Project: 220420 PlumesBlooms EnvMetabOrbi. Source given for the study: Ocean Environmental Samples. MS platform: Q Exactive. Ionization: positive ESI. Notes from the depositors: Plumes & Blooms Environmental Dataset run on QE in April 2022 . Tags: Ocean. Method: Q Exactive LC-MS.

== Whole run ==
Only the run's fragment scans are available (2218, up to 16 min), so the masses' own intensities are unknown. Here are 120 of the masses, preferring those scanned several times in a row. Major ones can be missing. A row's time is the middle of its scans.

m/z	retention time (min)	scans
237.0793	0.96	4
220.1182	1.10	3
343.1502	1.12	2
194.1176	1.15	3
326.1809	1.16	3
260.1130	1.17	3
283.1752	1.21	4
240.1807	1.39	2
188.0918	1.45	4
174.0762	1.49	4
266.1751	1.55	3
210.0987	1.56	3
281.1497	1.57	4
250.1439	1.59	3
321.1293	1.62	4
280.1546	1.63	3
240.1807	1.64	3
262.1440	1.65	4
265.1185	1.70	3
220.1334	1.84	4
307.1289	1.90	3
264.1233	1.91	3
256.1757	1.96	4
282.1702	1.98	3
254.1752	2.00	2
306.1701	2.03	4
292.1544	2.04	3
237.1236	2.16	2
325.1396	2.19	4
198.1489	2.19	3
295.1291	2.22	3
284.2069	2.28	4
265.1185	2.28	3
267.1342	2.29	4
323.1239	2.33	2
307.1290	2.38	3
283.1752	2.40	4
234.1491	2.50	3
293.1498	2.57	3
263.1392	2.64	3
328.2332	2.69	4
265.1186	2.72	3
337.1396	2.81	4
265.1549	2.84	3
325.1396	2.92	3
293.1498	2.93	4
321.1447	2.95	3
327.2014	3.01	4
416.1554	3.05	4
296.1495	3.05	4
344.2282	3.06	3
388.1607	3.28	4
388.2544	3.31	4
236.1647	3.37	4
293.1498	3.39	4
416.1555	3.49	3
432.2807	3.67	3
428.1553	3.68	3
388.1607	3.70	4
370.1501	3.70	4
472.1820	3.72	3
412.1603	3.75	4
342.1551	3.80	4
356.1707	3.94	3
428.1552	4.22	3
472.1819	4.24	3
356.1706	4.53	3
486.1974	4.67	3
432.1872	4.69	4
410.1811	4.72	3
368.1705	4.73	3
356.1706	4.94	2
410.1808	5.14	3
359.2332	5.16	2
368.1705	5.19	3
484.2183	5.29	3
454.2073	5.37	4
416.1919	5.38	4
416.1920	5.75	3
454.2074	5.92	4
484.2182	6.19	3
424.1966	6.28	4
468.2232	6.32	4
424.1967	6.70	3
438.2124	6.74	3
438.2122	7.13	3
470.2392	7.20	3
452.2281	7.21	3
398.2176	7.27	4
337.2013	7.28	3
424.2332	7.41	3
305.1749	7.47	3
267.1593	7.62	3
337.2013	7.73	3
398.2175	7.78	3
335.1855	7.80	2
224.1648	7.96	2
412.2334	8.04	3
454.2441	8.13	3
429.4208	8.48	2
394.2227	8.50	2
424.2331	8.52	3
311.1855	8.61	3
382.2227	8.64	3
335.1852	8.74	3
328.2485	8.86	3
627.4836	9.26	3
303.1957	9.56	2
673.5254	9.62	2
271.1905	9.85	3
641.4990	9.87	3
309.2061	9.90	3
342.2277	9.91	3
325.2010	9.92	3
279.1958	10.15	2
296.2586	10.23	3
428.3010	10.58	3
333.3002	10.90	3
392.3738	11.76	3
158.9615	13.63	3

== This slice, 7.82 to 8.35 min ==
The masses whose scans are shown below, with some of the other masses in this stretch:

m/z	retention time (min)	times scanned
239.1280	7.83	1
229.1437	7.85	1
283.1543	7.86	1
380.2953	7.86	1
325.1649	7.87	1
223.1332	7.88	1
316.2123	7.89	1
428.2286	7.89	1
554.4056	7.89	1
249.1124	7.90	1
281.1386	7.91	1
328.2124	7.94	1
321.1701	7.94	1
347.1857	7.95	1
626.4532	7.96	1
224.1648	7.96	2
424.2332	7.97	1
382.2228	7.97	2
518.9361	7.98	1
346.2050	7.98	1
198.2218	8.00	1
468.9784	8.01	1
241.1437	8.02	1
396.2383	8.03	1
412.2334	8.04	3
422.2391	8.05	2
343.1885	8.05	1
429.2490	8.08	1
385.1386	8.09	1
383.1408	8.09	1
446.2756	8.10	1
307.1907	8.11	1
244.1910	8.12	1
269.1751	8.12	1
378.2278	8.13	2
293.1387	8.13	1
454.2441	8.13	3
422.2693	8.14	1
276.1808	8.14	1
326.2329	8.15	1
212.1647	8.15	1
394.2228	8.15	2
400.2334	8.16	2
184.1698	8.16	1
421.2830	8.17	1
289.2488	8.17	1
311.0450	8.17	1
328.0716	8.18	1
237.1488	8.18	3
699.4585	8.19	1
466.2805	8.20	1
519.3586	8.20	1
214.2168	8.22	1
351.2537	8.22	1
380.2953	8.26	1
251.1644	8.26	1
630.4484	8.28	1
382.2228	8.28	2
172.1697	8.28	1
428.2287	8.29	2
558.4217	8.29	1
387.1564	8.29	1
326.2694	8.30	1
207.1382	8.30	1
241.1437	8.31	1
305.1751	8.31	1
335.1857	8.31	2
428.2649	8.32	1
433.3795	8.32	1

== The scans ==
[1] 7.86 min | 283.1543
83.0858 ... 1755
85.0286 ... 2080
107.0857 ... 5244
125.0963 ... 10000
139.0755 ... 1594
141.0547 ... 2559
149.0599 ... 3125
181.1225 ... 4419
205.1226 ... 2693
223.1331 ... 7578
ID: Likely formula C15H22O5 ([M+H]+, ion C15H23O5+). Estimated probability 0.89.
Peak formulas, by exact mass:
  223.1331 C13H19O3+ (C2H4O2 lost)
  205.1226 C13H17O2+ (C2H6O3 lost)
  181.1225 C11H17O2+
  149.0599 C9H9O2+
  141.0547 C7H9O3+
  139.0755 C8H11O2+
  125.0963 C8H13O+
  107.0857 C8H11+
  85.0286 C4H5O2+
  83.0858 C6H11+

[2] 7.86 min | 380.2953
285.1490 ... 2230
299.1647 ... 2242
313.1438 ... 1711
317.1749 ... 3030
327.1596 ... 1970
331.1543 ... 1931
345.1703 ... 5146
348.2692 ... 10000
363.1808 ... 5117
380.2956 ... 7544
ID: Best ion formula, uncertain: C26H38NO+. Some main peaks are unassigned, so the spectrum may be mixed.

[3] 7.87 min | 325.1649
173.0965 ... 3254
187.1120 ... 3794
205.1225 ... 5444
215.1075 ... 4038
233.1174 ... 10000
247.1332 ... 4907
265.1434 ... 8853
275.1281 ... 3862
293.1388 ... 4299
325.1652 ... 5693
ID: Likely formula C17H24O6 ([M+H]+, ion C17H25O6+). Estimated probability 0.85.
Peak formulas, by exact mass:
  325.1652 C17H25O6+ precursor
  293.1388 C16H21O5+ (CH4O lost)
  275.1281 C16H19O4+
  265.1434 C15H21O4+ (C2H4O2 lost)
  247.1332 C15H19O3+ (C2H6O3 lost)
  233.1174 C14H17O3+ (C3H8O3 lost)
  215.1075 C14H15O2+
  205.1225 C13H17O2+
  187.1120 C13H15O+
  173.0965 C12H13O+

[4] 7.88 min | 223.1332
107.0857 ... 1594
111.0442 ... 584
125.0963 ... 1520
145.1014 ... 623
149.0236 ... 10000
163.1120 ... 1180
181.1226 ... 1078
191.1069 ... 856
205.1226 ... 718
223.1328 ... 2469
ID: Ion formula C13H19O3+; adduct and structure open. Some main peaks are unassigned, so the spectrum may be mixed.

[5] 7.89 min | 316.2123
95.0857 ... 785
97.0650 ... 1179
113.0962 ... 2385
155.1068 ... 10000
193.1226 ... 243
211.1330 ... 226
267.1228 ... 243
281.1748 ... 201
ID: Likely formula C16H26O5 ([M+NH4]+, ion C16H30NO5+). Estimated probability 0.96.
Peak formulas, by exact mass:
  155.1068 C9H15O2+
  113.0962 C7H13O+
  97.0650 C6H9O+
  95.0857 C7H11+

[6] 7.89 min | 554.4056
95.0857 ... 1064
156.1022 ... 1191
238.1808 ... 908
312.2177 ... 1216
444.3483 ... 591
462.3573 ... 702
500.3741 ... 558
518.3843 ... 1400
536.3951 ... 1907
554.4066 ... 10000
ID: Likely formula C31H55NO7 ([M+H]+, ion C31H56NO7+). Estimated probability 0.85.
Peak formulas, by exact mass:
  554.4066 C31H56NO7+ precursor
  536.3951 C31H54NO6+ (H2O lost)
  518.3843 C31H52NO5+ (2 H2O lost)
  500.3741 C31H50NO4+ (3 H2O lost)
  462.3573 C28H48NO4+ (C3H8O3 lost)
  444.3483 C28H46NO3+
  312.2177 C17H30NO4+
  238.1808 C14H24NO2+
  156.1022 C8H14NO2+
  95.0857 C7H11+

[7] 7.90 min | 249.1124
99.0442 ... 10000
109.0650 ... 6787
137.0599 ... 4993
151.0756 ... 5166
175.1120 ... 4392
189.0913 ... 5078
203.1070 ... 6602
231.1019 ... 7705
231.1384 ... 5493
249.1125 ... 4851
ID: Ion formula C14H17O4+; adduct and structure open. Estimated probability 1.00.
Peak formulas, by exact mass:
  249.1125 C14H17O4+ precursor
  231.1019 C14H15O3+ (H2O lost)
  203.1070 C13H15O2+ (CH2O2 lost)
  189.0913 C12H13O2+ (C2H4O2 lost)
  175.1120 C12H15O+ (C2H2O3 lost)
  151.0756 C9H11O2+ (C5H6O2 lost)
  137.0599 C8H9O2+
  109.0650 C7H9O+
  99.0442 C5H7O2+

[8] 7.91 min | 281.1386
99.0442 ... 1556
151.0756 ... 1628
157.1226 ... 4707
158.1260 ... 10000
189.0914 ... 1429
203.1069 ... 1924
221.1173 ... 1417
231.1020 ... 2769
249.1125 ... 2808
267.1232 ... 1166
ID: Likely formula C15H20O5 ([M+H]+, ion C15H21O5+). Estimated probability 0.85.
Peak formulas, by exact mass:
  267.1232 C14H19O5+ (CH2 lost)
  249.1125 C14H17O4+ (CH4O lost)
  231.1020 C14H15O3+
  221.1173 C13H17O3+ (C2H4O2 lost)
  203.1069 C13H15O2+ (C2H6O3 lost)
  189.0914 C12H13O2+ (C3H8O3 lost)
  157.1226 C9H17O2+
  151.0756 C9H11O2+
  99.0442 C5H7O2+

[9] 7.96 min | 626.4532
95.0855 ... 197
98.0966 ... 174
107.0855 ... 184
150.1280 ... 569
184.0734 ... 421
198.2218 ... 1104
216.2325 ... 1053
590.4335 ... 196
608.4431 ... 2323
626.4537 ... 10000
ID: Best ion formula, uncertain: C37H60N3O5+. A better scan would help confirm this. Estimated probability 0.77.
Peak formulas, by exact mass:
  626.4537 C37H60N3O5+ precursor
  608.4431 C37H58N3O4+ (H2O lost)
  590.4335 C37H56N3O3+ (2 H2O lost)
  216.2325 C13H30NO+
  198.2218 C13H28N+
  150.1280 C10H16N+
  107.0855 C8H11+
  98.0966 C6H12N+
  95.0855 C7H11+

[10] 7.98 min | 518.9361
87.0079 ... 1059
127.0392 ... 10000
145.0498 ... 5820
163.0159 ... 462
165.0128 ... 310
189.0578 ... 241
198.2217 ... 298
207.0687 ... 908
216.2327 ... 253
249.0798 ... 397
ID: By mass alone: 145.0498 C6H9O4+, 127.0392 C6H7O3+, 87.0079 C3H3O3+.

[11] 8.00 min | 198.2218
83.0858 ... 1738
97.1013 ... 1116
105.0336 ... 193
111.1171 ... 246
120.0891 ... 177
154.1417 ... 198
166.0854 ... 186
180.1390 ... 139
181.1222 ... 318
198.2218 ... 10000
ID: Ion formula C13H28N+; adduct and structure open. Estimated probability 1.00.
Peak formulas, by exact mass:
  198.2218 C13H28N+ precursor
  111.1171 C8H15+ (C5H13N lost)
  97.1013 C7H13+
  83.0858 C6H11+

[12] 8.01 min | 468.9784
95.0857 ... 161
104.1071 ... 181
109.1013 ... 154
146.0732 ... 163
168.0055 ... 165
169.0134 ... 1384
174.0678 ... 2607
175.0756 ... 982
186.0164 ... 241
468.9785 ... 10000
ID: By mass alone: 109.1013 C8H13+, 104.1071 C5H14NO+, 95.0857 C7H11+.

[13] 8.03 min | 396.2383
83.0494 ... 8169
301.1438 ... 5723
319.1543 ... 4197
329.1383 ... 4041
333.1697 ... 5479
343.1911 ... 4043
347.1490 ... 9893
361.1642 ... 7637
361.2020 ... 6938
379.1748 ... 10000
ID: Likely formula C21H30O6 ([M+NH4]+, ion C21H34NO6+). Estimated probability 0.95.
Peak formulas, by exact mass:
  361.2020 C21H29O5+ (H2O + NH3 lost)
  343.1911 C21H27O4+ (2 H2O + NH3 lost)
  333.1697 C19H25O5+
  319.1543 C18H23O5+
  301.1438 C18H21O4+
  83.0494 C5H7O+

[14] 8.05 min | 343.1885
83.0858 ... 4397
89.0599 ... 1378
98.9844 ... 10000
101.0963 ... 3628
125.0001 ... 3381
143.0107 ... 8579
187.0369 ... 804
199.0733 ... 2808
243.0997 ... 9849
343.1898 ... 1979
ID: Tentatively bis(2-butoxyethyl) 2-hydroxyethyl phosphate, CCCCOCCOP(=O)(OCCO)OCCOCCCC (C14H31O7P, [M+H]+). Estimated probability 0.63.
Ranked candidates for C14H31O7P [M+H]+:
  bis(2-butoxyethyl) 2-hydroxyethyl phosphate, CCCCOCCOP(=O)(OCCO)OCCOCCCC, p=0.63
  CCCCOCCOCCOP(=O)(O)OCCOCCCC (in silico), p=0.05
  other, p=0.32
Peak formulas, by exact mass:
  343.1898 C14H32O7P+ precursor
  243.0997 C8H20O6P+
  199.0733 C6H16O5P+
  187.0369 C4H12O6P+
  143.0107 C2H8O5P+
  125.0001 C2H6O4P+
  101.0963 C6H13O+
  98.9844 H4O4P+
  89.0599 C4H9O2+
  83.0858 C6H11+

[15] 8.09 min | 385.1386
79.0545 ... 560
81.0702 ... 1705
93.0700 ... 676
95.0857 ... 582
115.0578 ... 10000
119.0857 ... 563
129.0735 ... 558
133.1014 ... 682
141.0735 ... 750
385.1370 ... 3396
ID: Tentative formulas, best first: C23H26ClOS+, score 0.11. By mass alone: 133.1014 C10H13+, 119.0857 C9H11+, 95.0857 C7H11+, 93.0700 C7H9+, 81.0702 C6H9+, 79.0545 C6H7+.

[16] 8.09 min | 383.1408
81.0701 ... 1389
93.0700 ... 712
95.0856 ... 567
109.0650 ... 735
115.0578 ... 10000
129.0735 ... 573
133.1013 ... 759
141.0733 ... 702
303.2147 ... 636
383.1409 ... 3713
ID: By mass alone: 133.1013 C10H13+, 109.0650 C7H9O+, 95.0856 C7H11+, 93.0700 C7H9+, 81.0701 C6H9+.

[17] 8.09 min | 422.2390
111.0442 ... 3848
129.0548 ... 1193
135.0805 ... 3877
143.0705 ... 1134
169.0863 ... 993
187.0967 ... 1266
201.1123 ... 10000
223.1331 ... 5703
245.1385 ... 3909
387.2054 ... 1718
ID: Likely formula C19H32O9 ([M+NH4]+, ion C19H36NO9+). A better scan would help confirm this. Estimated probability 0.88.
Peak formulas, by exact mass:
  245.1385 C12H21O5+
  223.1331 C13H19O3+
  201.1123 C10H17O4+
  187.0967 C9H15O4+
  169.0863 C9H13O3+
  143.0705 C7H11O3+
  135.0805 C9H11O+
  129.0548 C6H9O3+
  111.0442 C6H7O2+

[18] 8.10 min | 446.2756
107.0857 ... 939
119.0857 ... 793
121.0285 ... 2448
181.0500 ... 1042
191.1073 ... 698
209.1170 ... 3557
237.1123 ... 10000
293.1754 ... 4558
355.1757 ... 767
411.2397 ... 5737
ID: Likely formula C22H36O8 ([M+NH4]+, ion C22H40NO8+). Estimated probability 0.83.
Peak formulas, by exact mass:
  237.1123 C13H17O4+
  209.1170 C12H17O3+
  191.1073 C12H15O2+
  181.0500 C9H9O4+
  121.0285 C7H5O2+
  119.0857 C9H11+
  107.0857 C8H11+

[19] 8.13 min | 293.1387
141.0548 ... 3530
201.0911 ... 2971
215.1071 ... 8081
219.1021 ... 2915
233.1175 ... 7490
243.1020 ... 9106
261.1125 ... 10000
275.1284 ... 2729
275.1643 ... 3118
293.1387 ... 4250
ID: Ion formula C16H21O5+; adduct and structure open. Estimated probability 1.00.
Peak formulas, by exact mass:
  293.1387 C16H21O5+ precursor
  275.1284 C16H19O4+ (H2O lost)
  261.1125 C15H17O4+ (CH4O lost)
  243.1020 C15H15O3+
  233.1175 C14H17O3+ (C2H4O2 lost)
  219.1021 C13H15O3+ (C3H6O2 lost)
  215.1071 C14H15O2+ (C2H6O3 lost)
  201.0911 C13H13O2+ (C3H8O3 lost)
  141.0548 C7H9O3+

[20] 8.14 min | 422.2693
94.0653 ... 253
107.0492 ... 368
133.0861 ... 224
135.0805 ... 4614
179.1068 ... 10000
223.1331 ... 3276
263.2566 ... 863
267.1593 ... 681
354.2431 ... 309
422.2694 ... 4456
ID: Best ion formula, uncertain: C27H36NO3+. Estimated probability 0.55.
Peak formulas, by exact mass:
  422.2694 C27H36NO3+ precursor
  223.1331 C13H19O3+
  179.1068 C11H15O2+
  135.0805 C9H11O+

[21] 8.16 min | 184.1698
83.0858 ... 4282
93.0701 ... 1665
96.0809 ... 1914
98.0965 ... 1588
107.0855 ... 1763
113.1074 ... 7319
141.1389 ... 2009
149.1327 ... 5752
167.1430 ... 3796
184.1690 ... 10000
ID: Ion formula C11H22NO+; adduct and structure open. Estimated probability 1.00.
Ranked candidates for C11H23NO2 [M+H-H2O]+:
  3-hydroxyundecanamide, CCCCCCCCC(O)CC(N)=O, p=0.05
  other, p=0.95
Peak formulas, by exact mass:
  184.1690 C11H22NO+ precursor
  167.1430 C11H19O+ (NH3 lost)
  149.1327 C11H17+ (H2O + NH3 lost)
  107.0855 C8H11+
  98.0965 C6H12N+ (C5H10O lost)
  96.0809 C6H10N+ (C5H12O lost)
  93.0701 C7H9+
  83.0858 C6H11+

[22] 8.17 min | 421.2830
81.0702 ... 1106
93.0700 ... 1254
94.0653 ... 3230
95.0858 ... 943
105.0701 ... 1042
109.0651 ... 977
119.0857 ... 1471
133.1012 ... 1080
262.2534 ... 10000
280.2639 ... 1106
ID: Likely formula C20H41N2O5P ([M+H]+, ion C20H42N2O5P+). Estimated probability 0.91.
Ranked candidates for C20H41N2O5P [M+H]+:
  CCCCCCCCCC=CCCC=CC(O)C(N)COP(=O)(O)OCCN (in silico), p=0.16
  other, p=0.84
Peak formulas, by exact mass:
  280.2639 C18H34NO+
  262.2534 C18H32N+
  133.1012 C10H13+
  119.0857 C9H11+
  109.0651 C7H9O+
  105.0701 C8H9+
  95.0858 C7H11+
  94.0653 C6H8N+
  93.0700 C7H9+
  81.0702 C6H9+

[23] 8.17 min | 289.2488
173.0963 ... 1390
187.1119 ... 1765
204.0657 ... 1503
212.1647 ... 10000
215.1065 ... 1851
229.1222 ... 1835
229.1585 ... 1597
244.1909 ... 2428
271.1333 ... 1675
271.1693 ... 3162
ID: Best ion formula, uncertain: C15H33N2O3+. A better scan would help confirm this.

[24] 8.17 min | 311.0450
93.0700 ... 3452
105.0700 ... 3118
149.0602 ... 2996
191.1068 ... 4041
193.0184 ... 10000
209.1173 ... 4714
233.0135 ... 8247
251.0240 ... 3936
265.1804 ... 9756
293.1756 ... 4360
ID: Likely formula C12H16Cl2O5 ([M+H]+, ion C12H17Cl2O5+). A better scan would help confirm this. Estimated probability 0.78.
Peak formulas, by exact mass:
  251.0240 C10H13Cl2O3+ (C2H4O2 lost)
  233.0135 C10H11Cl2O2+ (C2H6O3 lost)
  209.1173 C12H17O3+
  193.0184 C8H11Cl2O+
  191.1068 C12H15O2+
  149.0602 C9H9O2+
  105.0700 C8H9+
  93.0700 C7H9+

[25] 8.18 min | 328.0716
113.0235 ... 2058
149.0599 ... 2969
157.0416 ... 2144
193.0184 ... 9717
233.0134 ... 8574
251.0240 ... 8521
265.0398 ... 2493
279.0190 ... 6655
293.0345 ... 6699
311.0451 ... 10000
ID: Elutes with scan 24, and together they fit one molecule, C12H16Cl2O5, as [M+H]+ there and [M+NH4]+ here. Without that clue: Reads as metal adduct ion. Estimated probability 0.64.

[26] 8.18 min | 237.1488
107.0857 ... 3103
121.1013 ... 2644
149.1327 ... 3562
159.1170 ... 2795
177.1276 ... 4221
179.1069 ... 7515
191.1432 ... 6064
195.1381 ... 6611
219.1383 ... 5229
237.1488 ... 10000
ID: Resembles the [M+H-2H2O]+ spectrum of Dihydroartemisinin (CC1CCC2C(C)C(O)OC3OC4(C)CCC1C32OO4, m/z 249.1485); the precursor differs by -C. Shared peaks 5, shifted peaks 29. Ion formula C14H21O3+. The formula is firmer than the structure.
Peak formulas, by exact mass:
  237.1488 C14H21O3+ precursor
  219.1383 C14H19O2+ (H2O lost)
  191.1432 C13H19O+ (CH2O2 lost)
  179.1069 C11H15O2+ (C3H6O lost)
  177.1276 C12H17O+ (C2H4O2 lost)
  159.1170 C12H15+ (C2H6O3 lost)
  149.1327 C11H17+ (C3H4O3 lost)
  121.1013 C9H13+
  107.0857 C8H11+

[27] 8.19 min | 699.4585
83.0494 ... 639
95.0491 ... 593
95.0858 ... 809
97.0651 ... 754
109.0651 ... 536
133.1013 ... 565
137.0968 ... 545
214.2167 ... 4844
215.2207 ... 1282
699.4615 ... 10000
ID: Best ion formula, uncertain: C40H63N2O8+. Estimated probability 0.57.
Peak formulas, by exact mass:
  699.4615 C40H63N2O8+ precursor
  214.2167 C13H28NO+
  137.0968 C9H13O+
  133.1013 C10H13+
  109.0651 C7H9O+
  97.0651 C6H9O+
  95.0858 C7H11+
  95.0491 C6H7O+
  83.0494 C5H7O+

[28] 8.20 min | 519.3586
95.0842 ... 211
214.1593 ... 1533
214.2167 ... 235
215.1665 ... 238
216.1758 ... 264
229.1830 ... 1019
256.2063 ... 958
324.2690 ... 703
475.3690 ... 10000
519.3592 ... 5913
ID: Likely formula C33H46N2O3 ([M+H]+, ion C33H47N2O3+). Estimated probability 0.71.
Peak formulas, by exact mass:
  519.3592 C33H47N2O3+ precursor
  475.3690 C32H47N2O+ (CO2 lost)
  324.2690 C23H34N+
  256.2063 C18H26N+
  229.1830 C16H23N+•
  214.1593 C15H20N+

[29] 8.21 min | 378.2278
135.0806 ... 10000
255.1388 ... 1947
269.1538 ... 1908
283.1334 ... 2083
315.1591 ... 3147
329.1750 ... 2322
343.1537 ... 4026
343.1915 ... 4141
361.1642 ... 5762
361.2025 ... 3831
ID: Likely formula C21H28O5 ([M+NH4]+, ion C21H32NO5+). Estimated probability 0.97.
Peak formulas, by exact mass:
  343.1915 C21H27O4+ (H2O + NH3 lost)
  329.1750 C20H25O4+
  315.1591 C19H23O4+
  283.1334 C18H19O3+
  269.1538 C18H21O2+
  135.0806 C9H11O+

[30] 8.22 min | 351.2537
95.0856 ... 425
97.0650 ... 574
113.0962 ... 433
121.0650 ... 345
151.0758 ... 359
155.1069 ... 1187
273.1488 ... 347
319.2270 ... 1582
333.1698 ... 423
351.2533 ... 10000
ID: Best ion formula, uncertain: C21H35O4+. Estimated probability 0.54.
Peak formulas, by exact mass:
  351.2533 C21H35O4+ precursor
  319.2270 C20H31O3+ (CH4O lost)
  155.1069 C9H15O2+
  151.0758 C9H11O2+
  121.0650 C8H9O+
  113.0962 C7H13O+
  97.0650 C6H9O+
  95.0856 C7H11+

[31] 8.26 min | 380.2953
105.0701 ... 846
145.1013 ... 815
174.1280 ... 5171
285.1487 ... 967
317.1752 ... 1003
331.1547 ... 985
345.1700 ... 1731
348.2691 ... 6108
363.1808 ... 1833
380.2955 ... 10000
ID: Best ion formula, uncertain: C26H38NO+. Estimated probability 0.52.
Peak formulas, by exact mass:
  380.2955 C26H38NO+ precursor
  348.2691 C25H34N+ (CH4O lost)
  174.1280 C12H16N+
  145.1013 C11H13+
  105.0701 C8H9+

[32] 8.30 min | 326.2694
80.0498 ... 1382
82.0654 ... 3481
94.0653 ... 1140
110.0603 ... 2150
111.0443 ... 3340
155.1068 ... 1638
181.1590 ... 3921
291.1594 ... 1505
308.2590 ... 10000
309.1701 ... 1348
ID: Ion formula C19H36NO3+; adduct and structure open. Estimated probability 0.99.
Peak formulas, by exact mass:
  308.2590 C19H34NO2+ (H2O lost)
  181.1590 C12H21O+
  155.1068 C9H15O2+
  111.0443 C6H7O2+
  110.0603 C6H8NO+
  94.0653 C6H8N+
  82.0654 C5H8N+
  80.0498 C5H6N+

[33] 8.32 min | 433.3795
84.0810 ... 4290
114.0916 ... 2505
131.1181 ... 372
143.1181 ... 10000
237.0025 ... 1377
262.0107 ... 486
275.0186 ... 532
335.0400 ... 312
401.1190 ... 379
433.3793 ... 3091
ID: Tentative formulas, best first: C27H49N2O2+, score 0.28. By mass alone: 143.1181 C7H15N2O+, 114.0916 C6H12NO+, 84.0810 C5H10N+. Possible markers: 84.0810 (lysine or pipecolate immonium).

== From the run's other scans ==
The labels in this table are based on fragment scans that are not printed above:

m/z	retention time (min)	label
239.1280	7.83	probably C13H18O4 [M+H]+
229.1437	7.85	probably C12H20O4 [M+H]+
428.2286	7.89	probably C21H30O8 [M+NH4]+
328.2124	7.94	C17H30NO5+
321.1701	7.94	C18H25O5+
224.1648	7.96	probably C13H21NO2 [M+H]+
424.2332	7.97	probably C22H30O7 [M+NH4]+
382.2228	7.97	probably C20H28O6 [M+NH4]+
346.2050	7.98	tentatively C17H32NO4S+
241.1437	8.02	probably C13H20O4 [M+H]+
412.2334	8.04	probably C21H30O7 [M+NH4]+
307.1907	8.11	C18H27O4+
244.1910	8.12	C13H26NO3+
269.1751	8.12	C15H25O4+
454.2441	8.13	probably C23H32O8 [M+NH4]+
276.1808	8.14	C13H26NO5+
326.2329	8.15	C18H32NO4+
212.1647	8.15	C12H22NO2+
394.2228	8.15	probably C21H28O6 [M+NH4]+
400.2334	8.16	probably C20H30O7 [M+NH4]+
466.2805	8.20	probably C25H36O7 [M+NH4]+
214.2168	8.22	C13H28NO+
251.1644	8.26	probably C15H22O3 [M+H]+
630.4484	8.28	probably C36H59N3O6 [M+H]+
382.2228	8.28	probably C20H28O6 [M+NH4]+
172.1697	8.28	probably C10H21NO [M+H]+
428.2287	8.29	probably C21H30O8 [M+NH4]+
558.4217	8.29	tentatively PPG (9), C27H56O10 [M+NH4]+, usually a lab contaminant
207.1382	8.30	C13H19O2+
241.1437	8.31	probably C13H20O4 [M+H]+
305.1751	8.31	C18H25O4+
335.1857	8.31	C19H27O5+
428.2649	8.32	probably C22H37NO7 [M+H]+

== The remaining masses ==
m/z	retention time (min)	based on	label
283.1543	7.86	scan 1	probably C15H22O5 [M+H]+
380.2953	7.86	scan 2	tentatively C26H38NO+ (the spectrum may be mixed)
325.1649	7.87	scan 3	probably C17H24O6 [M+H]+
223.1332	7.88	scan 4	probably C13H19O3+ (the spectrum may be mixed)
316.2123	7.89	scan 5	probably C16H26O5 [M+NH4]+
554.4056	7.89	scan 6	probably C31H55NO7 [M+H]+
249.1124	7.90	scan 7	C14H17O4+
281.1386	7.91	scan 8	probably C15H20O5 [M+H]+
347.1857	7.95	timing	probably [M+H-H2O]+ of the molecule that gives 382.2228 (C20H28O6)
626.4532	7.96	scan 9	tentatively C37H60N3O5+
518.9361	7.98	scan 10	no label
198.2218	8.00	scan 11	C13H28N+
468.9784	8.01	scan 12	no label
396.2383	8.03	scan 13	probably C21H30O6 [M+NH4]+
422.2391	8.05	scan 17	probably C19H32O9 [M+NH4]+
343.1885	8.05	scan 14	tentatively bis(2-butoxyethyl) 2-hydroxyethyl phosphate, C14H31O7P [M+H]+, usually a lab contaminant
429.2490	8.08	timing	probably [M+H]+ of the molecule that gives 446.2756 (C22H36O8)
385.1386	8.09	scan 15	no label
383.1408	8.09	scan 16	no label
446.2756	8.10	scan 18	probably C22H36O8 [M+NH4]+
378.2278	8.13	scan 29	probably C21H28O5 [M+NH4]+
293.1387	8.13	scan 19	C16H21O5+
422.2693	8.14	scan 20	tentatively C27H36NO3+
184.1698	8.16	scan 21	C11H22NO+
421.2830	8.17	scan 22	probably C20H41N2O5P [M+H]+
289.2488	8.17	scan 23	tentatively C15H33N2O3+
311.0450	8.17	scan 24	probably C12H16Cl2O5 [M+H]+
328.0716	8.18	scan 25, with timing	probably [M+NH4]+ of the molecule that gives 311.0450 (C12H16Cl2O5)
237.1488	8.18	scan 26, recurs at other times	C14H21O3+ (perhaps background, or a peak's tail)
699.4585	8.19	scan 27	tentatively C40H63N2O8+
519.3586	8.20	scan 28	probably C33H46N2O3 [M+H]+
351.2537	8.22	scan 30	tentatively C21H35O4+
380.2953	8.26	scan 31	tentatively C26H38NO+
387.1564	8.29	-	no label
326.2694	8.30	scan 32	C19H36NO3+
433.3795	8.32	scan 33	no label

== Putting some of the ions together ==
- At 7.97 min, 2 masses probably come from one molecule, C20H28O6: 382.2228 [M+NH4]+ and 347.1857 [M+H-H2O]+.
- At 8.10 min, 2 masses probably come from one molecule, C22H36O8: 446.2756 [M+NH4]+ and 429.2490 [M+H]+.
- At 8.17 min, 2 masses probably come from one molecule, C12H16Cl2O5: 311.0450 [M+H]+ and 328.0716 [M+NH4]+.